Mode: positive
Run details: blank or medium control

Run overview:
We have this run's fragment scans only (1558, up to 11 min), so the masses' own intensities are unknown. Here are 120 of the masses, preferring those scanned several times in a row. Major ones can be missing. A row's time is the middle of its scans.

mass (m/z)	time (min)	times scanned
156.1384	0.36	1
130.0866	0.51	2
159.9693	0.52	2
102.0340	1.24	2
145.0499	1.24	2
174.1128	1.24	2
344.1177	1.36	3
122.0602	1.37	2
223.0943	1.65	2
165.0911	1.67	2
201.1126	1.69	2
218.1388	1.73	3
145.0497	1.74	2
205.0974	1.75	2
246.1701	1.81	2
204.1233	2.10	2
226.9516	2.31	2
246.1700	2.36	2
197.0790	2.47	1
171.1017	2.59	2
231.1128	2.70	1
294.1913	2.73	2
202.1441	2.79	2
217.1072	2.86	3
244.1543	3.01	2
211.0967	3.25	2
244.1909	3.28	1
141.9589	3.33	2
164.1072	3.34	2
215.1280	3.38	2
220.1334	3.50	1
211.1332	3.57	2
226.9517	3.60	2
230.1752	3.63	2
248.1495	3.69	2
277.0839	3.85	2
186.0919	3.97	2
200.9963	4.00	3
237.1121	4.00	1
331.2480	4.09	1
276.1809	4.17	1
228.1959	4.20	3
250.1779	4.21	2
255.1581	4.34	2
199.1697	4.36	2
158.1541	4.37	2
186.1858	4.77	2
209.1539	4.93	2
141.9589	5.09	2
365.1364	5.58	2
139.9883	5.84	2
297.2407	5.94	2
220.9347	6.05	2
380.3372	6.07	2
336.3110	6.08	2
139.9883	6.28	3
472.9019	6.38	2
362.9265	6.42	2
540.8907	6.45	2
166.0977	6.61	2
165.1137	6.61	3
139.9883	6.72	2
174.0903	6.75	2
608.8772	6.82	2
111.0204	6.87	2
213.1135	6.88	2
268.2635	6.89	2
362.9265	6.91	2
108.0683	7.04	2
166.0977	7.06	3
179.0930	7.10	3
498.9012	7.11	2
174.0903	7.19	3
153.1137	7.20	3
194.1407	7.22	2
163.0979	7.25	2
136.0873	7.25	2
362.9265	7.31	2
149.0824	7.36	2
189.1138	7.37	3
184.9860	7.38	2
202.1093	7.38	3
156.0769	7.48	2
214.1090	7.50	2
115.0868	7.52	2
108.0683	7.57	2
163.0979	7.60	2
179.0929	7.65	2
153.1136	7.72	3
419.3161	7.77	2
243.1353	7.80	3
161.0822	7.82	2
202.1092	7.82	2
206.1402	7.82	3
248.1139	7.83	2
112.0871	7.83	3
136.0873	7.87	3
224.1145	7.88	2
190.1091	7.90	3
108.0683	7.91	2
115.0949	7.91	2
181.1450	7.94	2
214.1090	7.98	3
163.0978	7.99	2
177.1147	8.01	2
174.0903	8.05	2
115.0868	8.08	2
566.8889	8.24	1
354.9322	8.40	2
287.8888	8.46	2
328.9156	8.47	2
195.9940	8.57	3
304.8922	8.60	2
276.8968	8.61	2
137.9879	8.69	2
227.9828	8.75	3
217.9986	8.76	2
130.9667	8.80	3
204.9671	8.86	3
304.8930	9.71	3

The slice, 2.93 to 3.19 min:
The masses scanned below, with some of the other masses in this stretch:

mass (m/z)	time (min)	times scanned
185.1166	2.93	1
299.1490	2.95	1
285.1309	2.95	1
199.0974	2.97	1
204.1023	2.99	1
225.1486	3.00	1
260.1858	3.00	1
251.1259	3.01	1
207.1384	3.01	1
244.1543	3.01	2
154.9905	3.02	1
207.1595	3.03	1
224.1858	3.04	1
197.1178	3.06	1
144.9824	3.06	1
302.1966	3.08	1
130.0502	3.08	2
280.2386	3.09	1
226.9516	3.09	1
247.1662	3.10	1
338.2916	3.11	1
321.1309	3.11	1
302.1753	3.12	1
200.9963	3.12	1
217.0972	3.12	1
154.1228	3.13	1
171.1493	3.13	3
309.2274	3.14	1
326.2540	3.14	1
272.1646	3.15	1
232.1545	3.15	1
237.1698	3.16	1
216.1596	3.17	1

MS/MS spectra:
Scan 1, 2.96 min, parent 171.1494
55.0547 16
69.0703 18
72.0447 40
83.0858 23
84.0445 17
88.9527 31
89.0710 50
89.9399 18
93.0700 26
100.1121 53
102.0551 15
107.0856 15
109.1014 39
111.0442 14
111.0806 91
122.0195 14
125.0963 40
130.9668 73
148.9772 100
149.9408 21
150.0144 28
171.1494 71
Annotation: Likely formula C9H18N2O ([M+H]+, ion C9H19N2O+). Estimated probability 0.80.
Peaks:
55.0547 C4H7+ loss of C5H12N2O
69.0703 C5H9+ loss of C4H10N2O
72.0447 C3H6NO+ loss of C6H13N
83.0858 C6H11+ loss of C3H8N2O
84.0445 C4H6NO+ loss of C5H13N
89.0710 C3H9N2O+ loss of C6H10
93.0700 C7H9+
100.1121 C6H14N+ loss of C3H5NO
107.0856 C8H11+
109.1014 C8H13+ loss of CH6N2O
111.0806 C7H11O+ loss of C2H8N2
125.0963 C8H13O+ loss of CH6N2
171.1494 C9H19N2O+ (precursor)

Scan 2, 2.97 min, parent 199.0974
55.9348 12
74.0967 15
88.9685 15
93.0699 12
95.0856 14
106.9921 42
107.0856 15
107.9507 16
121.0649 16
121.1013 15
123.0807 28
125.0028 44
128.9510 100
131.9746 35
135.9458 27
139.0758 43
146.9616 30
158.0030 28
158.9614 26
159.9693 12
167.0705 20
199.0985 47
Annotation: Precursor loses CH4O to 167.0705, C2H4O2 to 139.0758. By mass alone: 139.0758 C8H11O2+, 123.0807 C8H11O+, 121.1013 C9H13+, 121.0649 C8H9O+, 107.0856 C8H11+, 95.0856 C7H11+, 93.0699 C7H9+.

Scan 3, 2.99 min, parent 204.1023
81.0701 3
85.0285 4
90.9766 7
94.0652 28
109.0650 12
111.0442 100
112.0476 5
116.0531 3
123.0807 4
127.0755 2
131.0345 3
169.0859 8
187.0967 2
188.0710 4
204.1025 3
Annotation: Likely formula C12H13NO2 ([M+H]+, ion C12H14NO2+). Estimated probability 0.86.
Chance of each structure for C12H13NO2 [M+H]+:
[5-(anilinomethyl)furan-2-yl]methanol, OCc1ccc(CNc2ccccc2)o1 (0.11)
none of these (0.89)
Peaks:
85.0285 C4H5O2+ loss of C8H9N
94.0652 C6H8N+ loss of C6H6O2
109.0650 C7H9O+ loss of C5H5NO
111.0442 C6H7O2+ loss of C6H7N
204.1025 C12H14NO2+ (precursor)

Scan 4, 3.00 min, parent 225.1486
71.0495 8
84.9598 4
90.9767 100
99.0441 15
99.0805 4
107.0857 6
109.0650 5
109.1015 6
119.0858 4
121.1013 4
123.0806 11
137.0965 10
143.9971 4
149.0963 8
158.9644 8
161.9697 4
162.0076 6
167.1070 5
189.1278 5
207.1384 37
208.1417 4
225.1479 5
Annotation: Likely formula C13H20O3 ([M+H]+, ion C13H21O3+). Some main peaks are unassigned, so the spectrum may be mixed.

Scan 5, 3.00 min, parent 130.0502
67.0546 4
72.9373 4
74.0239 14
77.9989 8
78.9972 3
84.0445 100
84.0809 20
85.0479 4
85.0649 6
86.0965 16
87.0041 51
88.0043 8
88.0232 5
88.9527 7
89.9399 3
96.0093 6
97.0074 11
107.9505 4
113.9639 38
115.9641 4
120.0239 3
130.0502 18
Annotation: Likely formula C5H7NO3 ([M+H]+, ion C5H8NO3+).

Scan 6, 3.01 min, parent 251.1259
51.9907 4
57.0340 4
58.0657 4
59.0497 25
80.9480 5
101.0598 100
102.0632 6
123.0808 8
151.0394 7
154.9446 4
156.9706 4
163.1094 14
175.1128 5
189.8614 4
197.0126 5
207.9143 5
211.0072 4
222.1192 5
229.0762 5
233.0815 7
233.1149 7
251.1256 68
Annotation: By mass alone: 123.0808 C8H11O+, 101.0598 C5H9O2+, 59.0497 C3H7O+.

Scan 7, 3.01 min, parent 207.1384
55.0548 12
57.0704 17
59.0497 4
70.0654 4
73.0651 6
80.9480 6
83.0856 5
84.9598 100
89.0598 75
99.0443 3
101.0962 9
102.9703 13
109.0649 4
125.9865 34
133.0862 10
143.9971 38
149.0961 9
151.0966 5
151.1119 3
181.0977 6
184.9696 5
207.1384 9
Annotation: Comes out with scan 4, and the two masses fit one molecule, C13H20O3, as [M+H]+ there and [M+H-H2O]+ here. That would make the ion C13H19O2+.

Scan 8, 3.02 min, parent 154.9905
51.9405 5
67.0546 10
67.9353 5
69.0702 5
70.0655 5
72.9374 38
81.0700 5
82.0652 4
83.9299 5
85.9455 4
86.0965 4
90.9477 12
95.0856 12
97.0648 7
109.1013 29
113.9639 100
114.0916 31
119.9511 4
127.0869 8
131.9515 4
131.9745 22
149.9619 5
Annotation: Reads as iron adduct ion (FeC4H7N2O+). Estimated probability 0.96.

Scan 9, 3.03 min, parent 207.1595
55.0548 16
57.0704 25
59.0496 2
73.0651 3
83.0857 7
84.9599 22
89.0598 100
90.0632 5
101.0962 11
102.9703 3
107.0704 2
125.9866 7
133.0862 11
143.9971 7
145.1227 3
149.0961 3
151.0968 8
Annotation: The ion is C10H23O4+. Estimated probability 1.00. Class: Organooxygen compounds.
Peaks:
55.0548 C4H7+
57.0704 C4H9+ loss of C6H14O4
83.0857 C6H11+
89.0598 C4H9O2+ loss of C6H14O2
101.0962 C6H13O+ loss of C4H10O3
133.0862 C6H13O3+ loss of C4H10O
151.0968 C6H15O4+ loss of C4H8

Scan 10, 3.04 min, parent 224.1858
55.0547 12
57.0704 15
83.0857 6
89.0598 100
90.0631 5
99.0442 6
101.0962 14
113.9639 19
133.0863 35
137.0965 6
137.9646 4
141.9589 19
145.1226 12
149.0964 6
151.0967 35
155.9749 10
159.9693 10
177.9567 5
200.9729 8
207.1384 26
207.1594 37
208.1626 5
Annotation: Triethylene glycol monobutyl ether, CCCCOCCOCCOCCO; C10H22O4, [M+NH4]+. No standard was run. Estimated probability 0.96. Class: Organooxygen compounds.
Chance of each structure for C10H22O4 [M+NH4]+:
Triethylene glycol monobutyl ether, CCCCOCCOCCOCCO (0.96)
none of these (0.04)
Peaks:
55.0547 C4H7+
57.0704 C4H9+
83.0857 C6H11+
89.0598 C4H9O2+
99.0442 C5H7O2+
101.0962 C6H13O+
145.1226 C8H17O2+
151.0967 C6H15O4+ loss of C4H11N
207.1594 C10H23O4+ loss of NH3

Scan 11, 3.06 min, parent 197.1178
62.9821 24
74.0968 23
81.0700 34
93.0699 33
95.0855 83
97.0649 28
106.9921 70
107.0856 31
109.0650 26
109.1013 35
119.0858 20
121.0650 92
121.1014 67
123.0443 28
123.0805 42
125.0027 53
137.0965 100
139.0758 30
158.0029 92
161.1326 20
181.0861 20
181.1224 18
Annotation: Precursor loses C2H4O2 to 137.0965. By mass alone: 139.0758 C8H11O2+, 137.0965 C9H13O+, 123.0805 C8H11O+, 123.0443 C7H7O2+, 121.1014 C9H13+, 121.0650 C8H9O+, 119.0858 C9H11+, 109.1013 C8H13+, 109.0650 C7H9O+, 107.0856 C8H11+, 97.0649 C6H9O+, 95.0855 C7H11+, 93.0699 C7H9+, 81.0700 C6H9+, 74.0968 C4H12N+.

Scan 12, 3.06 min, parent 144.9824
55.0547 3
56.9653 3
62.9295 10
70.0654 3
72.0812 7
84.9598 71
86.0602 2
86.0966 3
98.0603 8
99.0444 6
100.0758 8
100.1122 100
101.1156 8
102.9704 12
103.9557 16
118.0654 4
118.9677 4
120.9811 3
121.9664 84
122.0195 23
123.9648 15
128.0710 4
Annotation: Likely inorganic or metal-containing ion. Estimated probability 0.80.

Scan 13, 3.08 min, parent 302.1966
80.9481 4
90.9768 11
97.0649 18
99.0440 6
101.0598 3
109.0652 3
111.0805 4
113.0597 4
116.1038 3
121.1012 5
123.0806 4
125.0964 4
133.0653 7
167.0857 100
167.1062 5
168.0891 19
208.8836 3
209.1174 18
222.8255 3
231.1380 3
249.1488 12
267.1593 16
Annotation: Best ion formula, uncertain: C15H28NO5+. Some main peaks are unassigned, so the spectrum may be mixed.

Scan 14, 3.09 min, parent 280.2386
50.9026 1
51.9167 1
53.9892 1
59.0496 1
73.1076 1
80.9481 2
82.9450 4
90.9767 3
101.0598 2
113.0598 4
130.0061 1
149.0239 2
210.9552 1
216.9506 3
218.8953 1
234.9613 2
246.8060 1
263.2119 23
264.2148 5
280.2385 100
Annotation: Precursor loses NH3 to 263.2119. Ranked ion formulas (unconfirmed): C16H30N3O+, score 0.72. If right, neutral C16H29N3O, [M+H]+. Assuming C16H30N3O+: assigned product ions: 263.2119 C16H27N2O+, 59.0496 C3H7O+.

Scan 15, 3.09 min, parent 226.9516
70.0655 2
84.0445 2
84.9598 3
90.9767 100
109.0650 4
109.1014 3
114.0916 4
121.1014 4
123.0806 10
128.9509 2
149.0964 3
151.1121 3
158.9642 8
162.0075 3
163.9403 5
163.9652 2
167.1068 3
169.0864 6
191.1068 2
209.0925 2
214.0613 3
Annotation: Likely salt cluster ion. Estimated probability 0.80.

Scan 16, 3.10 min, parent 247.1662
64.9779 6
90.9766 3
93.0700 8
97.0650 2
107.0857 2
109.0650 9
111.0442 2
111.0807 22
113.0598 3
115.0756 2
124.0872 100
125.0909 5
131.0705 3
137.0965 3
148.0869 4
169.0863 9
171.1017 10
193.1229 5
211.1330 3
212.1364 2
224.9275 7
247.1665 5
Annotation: Best ion formula, uncertain: C12H19N6+. The call may need more than this one scan. Estimated probability 0.55.
Peaks:
93.0700 C7H9+ loss of C5H10N6
124.0872 C6H10N3+ loss of C6H9N3
247.1665 C12H19N6+ (precursor)

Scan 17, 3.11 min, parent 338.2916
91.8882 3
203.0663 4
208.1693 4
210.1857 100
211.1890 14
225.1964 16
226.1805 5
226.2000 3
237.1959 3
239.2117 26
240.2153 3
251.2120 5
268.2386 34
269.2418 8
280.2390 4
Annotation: Unknown.

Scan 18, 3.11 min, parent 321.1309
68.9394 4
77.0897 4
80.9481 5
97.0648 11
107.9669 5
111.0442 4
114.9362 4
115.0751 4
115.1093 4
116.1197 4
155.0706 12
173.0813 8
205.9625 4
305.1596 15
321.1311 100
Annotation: By mass alone: 173.0813 C8H13O4+, 155.0706 C8H11O3+, 115.0751 C6H11O2+, 111.0442 C6H7O2+, 97.0648 C6H9O+.

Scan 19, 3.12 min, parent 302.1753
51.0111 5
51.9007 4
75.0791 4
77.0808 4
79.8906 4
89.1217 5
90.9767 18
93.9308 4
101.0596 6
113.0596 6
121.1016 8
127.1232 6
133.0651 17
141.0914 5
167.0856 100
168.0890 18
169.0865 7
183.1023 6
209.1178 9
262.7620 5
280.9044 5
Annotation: The ion is C18H24NO3+. Estimated probability 0.91.
Peaks:
101.0596 C5H9O2+
113.0596 C6H9O2+ loss of C12H15NO
121.1016 C9H13+ loss of C9H11NO3
133.0651 C9H9O+ loss of C9H15NO2
141.0914 C8H13O2+ loss of C10H11NO
167.0856 C13H11+ loss of C5H13NO3
169.0865 C9H13O3+ loss of C9H11N
183.1023 C10H15O3+ loss of C8H9N
209.1178 C12H17O3+ loss of C6H7N

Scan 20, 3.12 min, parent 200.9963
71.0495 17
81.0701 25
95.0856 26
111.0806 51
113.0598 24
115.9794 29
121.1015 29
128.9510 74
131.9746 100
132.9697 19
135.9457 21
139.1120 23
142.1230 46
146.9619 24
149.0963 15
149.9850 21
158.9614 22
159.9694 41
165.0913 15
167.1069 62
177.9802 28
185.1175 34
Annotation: Likely inorganic or metal-containing ion. Estimated probability 0.80.

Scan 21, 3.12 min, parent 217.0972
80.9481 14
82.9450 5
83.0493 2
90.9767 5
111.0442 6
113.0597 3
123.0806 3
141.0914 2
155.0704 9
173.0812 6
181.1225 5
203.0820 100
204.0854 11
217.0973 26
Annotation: Likely formula C12H12N2O2 ([M+H]+, ion C12H13N2O2+). Estimated probability 0.78.
Chance of each structure for C12H14N2O3 [M+H-H2O]+:
2-Methoxyidazoxan, COC1(C2=NCCN2)COc2ccccc2O1 (0.14)
none of these (0.86)
Peaks:
111.0442 C6H7O2+ loss of C6H6N2
203.0820 C11H11N2O2+ loss of CH2
217.0973 C12H13N2O2+ (precursor)

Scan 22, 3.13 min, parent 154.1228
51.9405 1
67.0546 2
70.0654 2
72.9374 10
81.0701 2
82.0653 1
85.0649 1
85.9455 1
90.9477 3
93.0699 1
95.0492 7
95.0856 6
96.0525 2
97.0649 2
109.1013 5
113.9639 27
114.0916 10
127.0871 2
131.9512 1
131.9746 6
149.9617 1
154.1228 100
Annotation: Best ion formula, uncertain: C9H16NO+.

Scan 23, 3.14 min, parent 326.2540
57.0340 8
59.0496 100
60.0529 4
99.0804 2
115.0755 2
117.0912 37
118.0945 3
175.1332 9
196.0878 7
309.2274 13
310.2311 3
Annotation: Likely PPG (5), CC(O)COC(C)COC(C)COC(C)COC(C)CO (C15H32O6, [M+NH4]+). Estimated probability 0.70.
Chance of each structure for C15H32O6 [M+NH4]+:
PPG (5), CC(O)COC(C)COC(C)COC(C)COC(C)CO (0.70)
OCCCOCCCOCCCOCCCOCCCO (0.09)
CC(O)COCC(C)OC(C)COCC(C)OC(C)CO (0.03)
none of these (0.18)
Peaks:
57.0340 C3H5O+
59.0496 C3H7O+
117.0912 C6H13O2+
175.1332 C9H19O3+
309.2274 C15H33O6+ loss of NH3

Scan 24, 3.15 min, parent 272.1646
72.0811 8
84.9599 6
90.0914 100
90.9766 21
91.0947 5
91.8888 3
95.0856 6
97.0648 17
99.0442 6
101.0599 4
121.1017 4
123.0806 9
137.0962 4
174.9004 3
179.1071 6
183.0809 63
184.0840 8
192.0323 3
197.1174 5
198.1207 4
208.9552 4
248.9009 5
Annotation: Likely formula C17H21NO2 ([M+H]+, ion C17H22NO2+). Estimated probability 0.89.
Chance of each structure for C17H21NO2 [M+H]+:
CN(C)CCOC(c1ccccc1)c1ccccc1O (in silico) (0.17)
none of these (0.83)
Peaks:
72.0811 C4H10N+
90.0914 C4H12NO+ loss of C13H10O
95.0856 C7H11+ loss of C10H11NO2
97.0648 C6H9O+ loss of C11H13NO
99.0442 C5H7O2+ loss of C12H15N
123.0806 C8H11O+ loss of C9H11NO
137.0962 C9H13O+ loss of C8H9NO
179.1071 C11H15O2+ loss of C6H7N
183.0809 C13H11O+ loss of C4H11NO

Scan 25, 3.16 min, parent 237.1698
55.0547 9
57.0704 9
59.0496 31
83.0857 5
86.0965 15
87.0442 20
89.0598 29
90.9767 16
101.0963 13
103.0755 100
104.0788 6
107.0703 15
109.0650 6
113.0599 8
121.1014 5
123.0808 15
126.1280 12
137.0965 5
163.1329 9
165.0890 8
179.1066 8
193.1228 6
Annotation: By mass alone: 163.1329 C8H19O3+, 126.1280 C8H16N+, 107.0703 C4H11O3+, 103.0755 C5H11O2+, 101.0963 C6H13O+, 89.0598 C4H9O2+, 86.0965 C5H12N+, 59.0496 C3H7O+, 57.0704 C4H9+. Commonly read as 89.0598 (polyethylene glycol unit), 86.0965 (leucine or isoleucine immonium), though other structures fit.

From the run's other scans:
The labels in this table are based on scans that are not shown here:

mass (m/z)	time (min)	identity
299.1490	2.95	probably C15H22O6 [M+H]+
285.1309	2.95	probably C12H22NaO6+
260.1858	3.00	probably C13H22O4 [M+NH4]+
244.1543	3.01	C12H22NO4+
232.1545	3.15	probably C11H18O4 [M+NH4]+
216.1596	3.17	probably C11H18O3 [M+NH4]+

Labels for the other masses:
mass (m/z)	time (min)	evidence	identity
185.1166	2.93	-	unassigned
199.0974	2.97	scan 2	unassigned
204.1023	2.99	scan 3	probably C12H13NO2 [M+H]+
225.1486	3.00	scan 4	probably C13H20O3 [M+H]+ (the spectrum may be mixed)
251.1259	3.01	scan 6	unassigned
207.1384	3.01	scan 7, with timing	probably [M+H-H2O]+ of the molecule that gives 225.1486 (C13H20O3)
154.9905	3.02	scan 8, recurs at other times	probably an iron adduct ion (perhaps background, or a peak's tail)
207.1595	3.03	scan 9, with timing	probably [M+H]+ of the molecule that gives 224.1858 (Triethylene glycol monobutyl ether), usually a lab contaminant
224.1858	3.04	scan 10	Triethylene glycol monobutyl ether, C10H22O4 [M+NH4]+, usually a lab contaminant
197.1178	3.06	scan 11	unassigned
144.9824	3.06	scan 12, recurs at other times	probably an inorganic or metal-containing ion (perhaps background, or a peak's tail)
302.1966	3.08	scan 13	tentatively C15H28NO5+ (the spectrum may be mixed)
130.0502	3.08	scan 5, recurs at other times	probably C5H7NO3 [M+H]+ (perhaps background, or a peak's tail)
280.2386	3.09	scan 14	unassigned
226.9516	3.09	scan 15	probably a salt cluster ion
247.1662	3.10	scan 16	tentatively C12H19N6+
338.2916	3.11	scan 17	unassigned
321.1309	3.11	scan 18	unassigned
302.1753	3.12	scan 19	C18H24NO3+
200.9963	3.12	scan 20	probably an inorganic or metal-containing ion
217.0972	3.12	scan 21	probably C12H12N2O2 [M+H]+
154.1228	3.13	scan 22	tentatively C9H16NO+
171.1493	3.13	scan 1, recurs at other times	probably C9H18N2O [M+H]+ (perhaps background, or a peak's tail)
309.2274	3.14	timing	probably [M+H]+ of the molecule that gives 326.2540 (likely PPG (5)), usually a lab contaminant
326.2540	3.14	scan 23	likely PPG (5), C15H32O6 [M+NH4]+, usually a lab contaminant
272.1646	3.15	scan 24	probably C17H21NO2 [M+H]+
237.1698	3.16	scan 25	unassigned

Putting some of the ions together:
- At 3.00 min, 2 masses probably come from one molecule, C13H20O3: 225.1486 [M+H]+ and 207.1384 [M+H-H2O]+.
- At 3.04 min, 2 masses probably come from one molecule, Triethylene glycol monobutyl ether (C10H22O4), usually a lab contaminant: 224.1858 [M+NH4]+ and 207.1595 [M+H]+.
- At 3.14 min, 2 masses probably come from one molecule, likely PPG (5) (C15H32O6), usually a lab contaminant: 326.2540 [M+NH4]+ and 309.2274 [M+H]+.